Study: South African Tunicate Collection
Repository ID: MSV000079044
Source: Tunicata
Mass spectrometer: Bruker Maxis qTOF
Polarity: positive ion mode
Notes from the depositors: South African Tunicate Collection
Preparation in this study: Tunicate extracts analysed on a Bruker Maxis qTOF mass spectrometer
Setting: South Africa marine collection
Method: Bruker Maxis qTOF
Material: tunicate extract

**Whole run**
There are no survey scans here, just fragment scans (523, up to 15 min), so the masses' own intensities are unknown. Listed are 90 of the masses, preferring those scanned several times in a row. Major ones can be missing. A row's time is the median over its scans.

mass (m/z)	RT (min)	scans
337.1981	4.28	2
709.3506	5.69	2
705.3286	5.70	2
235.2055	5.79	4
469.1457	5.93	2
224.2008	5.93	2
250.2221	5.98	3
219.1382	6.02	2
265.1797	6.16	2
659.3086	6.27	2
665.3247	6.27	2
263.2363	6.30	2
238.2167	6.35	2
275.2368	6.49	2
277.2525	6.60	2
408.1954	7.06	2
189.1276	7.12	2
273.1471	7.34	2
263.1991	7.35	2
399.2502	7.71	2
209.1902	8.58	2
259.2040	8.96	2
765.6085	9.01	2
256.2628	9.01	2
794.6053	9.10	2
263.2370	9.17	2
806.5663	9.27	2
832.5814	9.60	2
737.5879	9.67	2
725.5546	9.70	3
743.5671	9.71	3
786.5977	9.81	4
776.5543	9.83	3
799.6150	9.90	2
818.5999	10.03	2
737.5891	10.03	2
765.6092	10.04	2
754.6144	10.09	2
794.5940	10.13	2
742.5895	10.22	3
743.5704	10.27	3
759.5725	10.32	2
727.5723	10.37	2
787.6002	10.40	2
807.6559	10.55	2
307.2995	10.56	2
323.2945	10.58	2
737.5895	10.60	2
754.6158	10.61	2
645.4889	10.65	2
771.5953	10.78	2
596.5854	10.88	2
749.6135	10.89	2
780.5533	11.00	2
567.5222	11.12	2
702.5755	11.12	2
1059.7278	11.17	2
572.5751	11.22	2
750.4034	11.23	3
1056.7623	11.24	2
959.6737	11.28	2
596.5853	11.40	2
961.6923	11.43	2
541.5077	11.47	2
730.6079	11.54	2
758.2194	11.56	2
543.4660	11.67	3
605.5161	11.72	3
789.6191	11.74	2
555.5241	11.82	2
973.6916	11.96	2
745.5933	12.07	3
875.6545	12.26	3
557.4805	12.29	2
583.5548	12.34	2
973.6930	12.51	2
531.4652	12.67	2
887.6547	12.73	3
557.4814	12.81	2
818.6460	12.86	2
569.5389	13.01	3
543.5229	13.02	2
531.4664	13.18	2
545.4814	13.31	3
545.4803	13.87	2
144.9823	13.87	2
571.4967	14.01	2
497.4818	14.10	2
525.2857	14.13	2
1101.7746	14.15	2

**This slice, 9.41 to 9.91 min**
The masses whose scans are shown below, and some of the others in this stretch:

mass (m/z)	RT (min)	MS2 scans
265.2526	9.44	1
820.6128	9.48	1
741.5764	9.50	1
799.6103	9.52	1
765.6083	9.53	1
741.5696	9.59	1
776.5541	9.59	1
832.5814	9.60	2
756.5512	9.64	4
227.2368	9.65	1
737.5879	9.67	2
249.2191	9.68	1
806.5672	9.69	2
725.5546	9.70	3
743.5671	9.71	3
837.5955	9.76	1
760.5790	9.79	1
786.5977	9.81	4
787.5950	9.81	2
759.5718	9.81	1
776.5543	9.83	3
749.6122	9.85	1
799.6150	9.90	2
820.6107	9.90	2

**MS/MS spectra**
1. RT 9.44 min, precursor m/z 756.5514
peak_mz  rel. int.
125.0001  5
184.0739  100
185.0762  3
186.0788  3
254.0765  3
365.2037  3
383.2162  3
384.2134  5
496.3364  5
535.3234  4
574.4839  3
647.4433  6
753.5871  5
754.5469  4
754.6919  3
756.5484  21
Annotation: Level 3: PC 34:3 | C42H78NO8P | [M+H]+.
Peak assignments:
- m/z 384.2134 C16H35NO7P+
- m/z 184.0739 C5H15NO4P+
- m/z 125.0001 C2H6O4P+

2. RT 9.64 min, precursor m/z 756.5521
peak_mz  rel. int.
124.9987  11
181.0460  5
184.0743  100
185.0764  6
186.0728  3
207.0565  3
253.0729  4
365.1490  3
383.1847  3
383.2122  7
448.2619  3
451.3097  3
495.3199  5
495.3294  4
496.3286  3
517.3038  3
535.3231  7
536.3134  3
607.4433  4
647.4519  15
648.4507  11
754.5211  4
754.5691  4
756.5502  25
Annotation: phosphatidylcholine; PC 34:3; C42H78NO8P; [M+H]+.
Peak assignments:
- m/z 756.5502 C42H79NO8P+ precursor
- m/z 184.0743 C5H15NO4P+

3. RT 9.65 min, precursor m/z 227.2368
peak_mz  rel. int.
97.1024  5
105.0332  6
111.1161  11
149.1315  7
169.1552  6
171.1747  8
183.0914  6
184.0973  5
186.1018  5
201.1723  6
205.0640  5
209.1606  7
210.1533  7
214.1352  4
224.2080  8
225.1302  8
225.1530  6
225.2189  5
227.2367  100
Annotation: Ion formula C15H31O+; adduct and structure open. This scan alone may not settle the call.

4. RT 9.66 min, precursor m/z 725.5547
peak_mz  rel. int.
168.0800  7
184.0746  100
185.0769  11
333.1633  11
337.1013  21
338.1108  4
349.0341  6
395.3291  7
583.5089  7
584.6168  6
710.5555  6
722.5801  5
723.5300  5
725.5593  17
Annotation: A weak lead: SM 36:4;O2, C41H77N2O6P, [M+H]+. This scan alone may not settle the call. (p = 0.67)

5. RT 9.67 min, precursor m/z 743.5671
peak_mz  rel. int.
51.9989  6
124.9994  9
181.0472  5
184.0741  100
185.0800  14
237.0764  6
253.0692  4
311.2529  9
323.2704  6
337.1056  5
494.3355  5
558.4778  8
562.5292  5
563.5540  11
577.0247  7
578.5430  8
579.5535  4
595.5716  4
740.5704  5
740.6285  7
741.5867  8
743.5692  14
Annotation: Tentative composition C41H80N2O7P+. (p = 0.56).
Peak assignments:
- m/z 743.5692 C41H80N2O7P+ precursor
- m/z 563.5540 C36H71N2O2+
- m/z 562.5292 C33H73NO3P+
- m/z 184.0741 C5H15NO4P+

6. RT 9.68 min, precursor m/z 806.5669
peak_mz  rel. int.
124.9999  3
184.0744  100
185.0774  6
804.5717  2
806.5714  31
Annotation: phosphatidylcholine; PC 38:6; C46H80NO8P; [M+H]+. Only the total of carbons and double bonds is known.
Peak assignments:
- m/z 806.5714 C46H81NO8P+ precursor
- m/z 184.0744 C5H15NO4P+

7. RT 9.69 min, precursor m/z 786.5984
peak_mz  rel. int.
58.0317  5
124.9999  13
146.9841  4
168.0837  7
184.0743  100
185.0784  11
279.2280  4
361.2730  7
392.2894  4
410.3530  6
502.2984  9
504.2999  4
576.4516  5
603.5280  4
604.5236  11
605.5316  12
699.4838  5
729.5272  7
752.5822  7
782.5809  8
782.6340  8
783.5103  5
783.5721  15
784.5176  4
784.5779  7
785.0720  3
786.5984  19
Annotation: Ion formula C44H85NO8P+; adduct and structure open. (p = 0.98). Class: Glycerophospholipids.
Peak assignments:
- m/z 786.5984 C44H85NO8P+ precursor
- m/z 361.2730 C23H37O3+
- m/z 184.0743 C5H15NO4P+
- m/z 146.9841 C4H4O4P+
- m/z 124.9999 C2H6O4P+

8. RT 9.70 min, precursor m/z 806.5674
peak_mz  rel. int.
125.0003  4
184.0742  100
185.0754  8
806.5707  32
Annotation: Level 3: PC 38:6 | C46H80NO8P | [M+H]+.
Peak assignments:
- m/z 806.5707 C46H81NO8P+ precursor
- m/z 184.0742 C5H15NO4P+
- m/z 125.0003 C2H6O4P+

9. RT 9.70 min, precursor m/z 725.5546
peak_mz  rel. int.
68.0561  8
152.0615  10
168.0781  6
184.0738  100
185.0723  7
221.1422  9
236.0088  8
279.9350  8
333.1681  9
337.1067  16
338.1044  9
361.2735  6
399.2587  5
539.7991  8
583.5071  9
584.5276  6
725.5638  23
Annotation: Tentative composition C41H78N2O6P+. This scan alone may not settle the call. (p = 0.68).
Peak assignments:
- m/z 725.5638 C41H78N2O6P+ precursor
- m/z 361.2735 C23H37O3+
- m/z 184.0738 C5H15NO4P+
- m/z 168.0781 C5H15NO3P+

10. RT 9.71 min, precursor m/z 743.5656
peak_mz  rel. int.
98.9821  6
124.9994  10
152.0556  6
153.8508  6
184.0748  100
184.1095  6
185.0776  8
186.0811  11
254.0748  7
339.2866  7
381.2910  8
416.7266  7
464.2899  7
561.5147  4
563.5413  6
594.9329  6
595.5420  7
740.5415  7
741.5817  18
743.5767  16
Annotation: A weak lead: SM 36:3;O3, C41H79N2O7P, [M+H]+. This scan alone may not settle the call. (p = 0.68).
Peak assignments:
- m/z 743.5767 C41H80N2O7P+ precursor
- m/z 595.5420 C36H71N2O4+
- m/z 184.1095 C6H19NO3P+

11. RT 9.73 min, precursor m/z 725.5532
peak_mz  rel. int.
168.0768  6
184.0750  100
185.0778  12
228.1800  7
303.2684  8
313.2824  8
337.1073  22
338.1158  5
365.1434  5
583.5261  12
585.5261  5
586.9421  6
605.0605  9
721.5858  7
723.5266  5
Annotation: Tentative composition C41H78N2O6P+. This scan alone may not settle the call. (p = 0.69).
Peak assignments:
- m/z 303.2684 C21H35O+

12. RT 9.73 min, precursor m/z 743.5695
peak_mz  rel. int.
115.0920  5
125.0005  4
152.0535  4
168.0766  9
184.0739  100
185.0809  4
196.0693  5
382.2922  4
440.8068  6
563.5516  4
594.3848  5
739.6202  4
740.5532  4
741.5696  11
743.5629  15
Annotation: A weak lead: SM 36:3;O3, C41H79N2O7P, [M+H]+. This scan alone may not settle the call. (p = 0.70).
Peak assignments:
- m/z 743.5629 C41H80N2O7P+ precursor
- m/z 185.0809 C9H13O4+
- m/z 184.0739 C5H15NO4P+
- m/z 125.0005 C2H6O4P+

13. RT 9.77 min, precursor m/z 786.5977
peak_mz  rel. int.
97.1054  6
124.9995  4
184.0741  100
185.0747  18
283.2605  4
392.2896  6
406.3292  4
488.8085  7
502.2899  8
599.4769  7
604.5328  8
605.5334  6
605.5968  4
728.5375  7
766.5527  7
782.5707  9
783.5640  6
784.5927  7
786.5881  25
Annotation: Fragments are those of a phosphatidylcholine. Mass fits PC 36:2, C44H84NO8P, as [M+H]+.
Peak assignments:
- m/z 604.5328 C38H70NO4+
- m/z 502.2899 C25H45NO7P+
- m/z 184.0741 C5H15NO4P+
- m/z 124.9995 C2H6O4P+

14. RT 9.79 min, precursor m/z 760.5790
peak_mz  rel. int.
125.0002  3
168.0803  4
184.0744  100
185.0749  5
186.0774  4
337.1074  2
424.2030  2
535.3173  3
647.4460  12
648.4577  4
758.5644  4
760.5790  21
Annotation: Ion C42H83NO8P+, likely [M+H]+ of C42H82NO8P; structure open. (p = 0.90).
Peak assignments:
- m/z 760.5790 C42H83NO8P+ precursor
- m/z 184.0744 C5H15NO4P+
- m/z 168.0803 C12H10N+

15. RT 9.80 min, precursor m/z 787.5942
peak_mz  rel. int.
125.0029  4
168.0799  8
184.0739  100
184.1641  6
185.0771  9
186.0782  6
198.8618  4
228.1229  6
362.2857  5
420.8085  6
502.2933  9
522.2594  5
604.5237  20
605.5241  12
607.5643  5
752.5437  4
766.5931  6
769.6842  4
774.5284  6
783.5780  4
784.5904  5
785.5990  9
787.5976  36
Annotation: Tentative composition C43H84N2O8P+.
Peak assignments:
- m/z 787.5976 C43H84N2O8P+ precursor
- m/z 607.5643 C39H75O4+
- m/z 502.2933 C25H45NO7P+
- m/z 362.2857 C26H36N+
- m/z 228.1229 C11H18NO4+
- m/z 184.0739 C5H15NO4P+

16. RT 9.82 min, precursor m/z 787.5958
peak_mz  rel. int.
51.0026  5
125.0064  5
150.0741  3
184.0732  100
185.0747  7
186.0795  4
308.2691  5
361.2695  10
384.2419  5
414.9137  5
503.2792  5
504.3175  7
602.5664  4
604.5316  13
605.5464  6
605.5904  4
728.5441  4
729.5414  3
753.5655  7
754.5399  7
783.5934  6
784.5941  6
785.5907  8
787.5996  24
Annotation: Ion C43H84N2O8P+, likely [M+NH4]+ of C43H80NO8P; structure open. (p = 0.79).
Peak assignments:
- m/z 787.5996 C43H84N2O8P+ precursor
- m/z 604.5316 C38H70NO4+
- m/z 503.2792 C25H44O8P+
- m/z 361.2695 C18H37N2O5+
- m/z 184.0732 C5H15NO4P+

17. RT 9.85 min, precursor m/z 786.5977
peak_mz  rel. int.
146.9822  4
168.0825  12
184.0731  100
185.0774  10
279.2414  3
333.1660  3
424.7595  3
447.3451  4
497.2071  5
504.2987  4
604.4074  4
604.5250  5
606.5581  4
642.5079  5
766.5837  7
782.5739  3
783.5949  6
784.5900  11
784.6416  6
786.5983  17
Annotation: Tentative composition C44H85NO8P+. This scan alone may not settle the call. (p = 0.87).
Peak assignments:
- m/z 786.5983 C44H85NO8P+ precursor
- m/z 642.5079 C33H73NO8P+
- m/z 447.3451 C28H47O4+
- m/z 184.0731 C5H15NO4P+
- m/z 168.0825 C12H10N+

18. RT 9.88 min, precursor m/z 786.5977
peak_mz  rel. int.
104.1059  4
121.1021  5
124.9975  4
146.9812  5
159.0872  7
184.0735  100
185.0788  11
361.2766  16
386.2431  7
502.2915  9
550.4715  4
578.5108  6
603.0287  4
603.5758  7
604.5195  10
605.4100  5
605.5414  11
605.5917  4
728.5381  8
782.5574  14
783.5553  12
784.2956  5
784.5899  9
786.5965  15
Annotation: Tentative composition C44H85NO8P+. (p = 0.84).
Peak assignments:
- m/z 502.2915 C25H45NO7P+
- m/z 184.0735 C5H15NO4P+
- m/z 121.1021 C9H13+

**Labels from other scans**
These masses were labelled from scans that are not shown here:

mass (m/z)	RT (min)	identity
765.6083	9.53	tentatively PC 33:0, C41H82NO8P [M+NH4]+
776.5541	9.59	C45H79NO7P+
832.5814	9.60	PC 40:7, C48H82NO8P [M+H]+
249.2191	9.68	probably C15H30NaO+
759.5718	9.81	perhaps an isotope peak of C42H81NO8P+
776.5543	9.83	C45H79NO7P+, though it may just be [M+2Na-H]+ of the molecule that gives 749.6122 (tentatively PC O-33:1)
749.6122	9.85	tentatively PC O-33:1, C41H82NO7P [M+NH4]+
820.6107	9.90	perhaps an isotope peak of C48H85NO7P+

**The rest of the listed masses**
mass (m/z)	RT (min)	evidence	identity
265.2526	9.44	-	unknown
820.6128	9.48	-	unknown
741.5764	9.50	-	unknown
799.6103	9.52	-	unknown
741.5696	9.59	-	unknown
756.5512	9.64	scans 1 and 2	PC 34:3, C42H78NO8P [M+H]+
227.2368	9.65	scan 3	probably C15H31O+
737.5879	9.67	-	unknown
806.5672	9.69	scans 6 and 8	PC 38:6, C46H80NO8P [M+H]+
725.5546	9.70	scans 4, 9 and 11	tentatively SM 36:4;O2, C41H77N2O6P [M+H]+
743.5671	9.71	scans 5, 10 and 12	tentatively SM 36:3;O3, C41H79N2O7P [M+H]+
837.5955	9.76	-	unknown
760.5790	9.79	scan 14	probably C42H82NO8P [M+H]+
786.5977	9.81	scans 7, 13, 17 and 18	PC 36:2, C44H84NO8P [M+H]+
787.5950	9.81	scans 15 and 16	probably C43H80NO8P [M+NH4]+
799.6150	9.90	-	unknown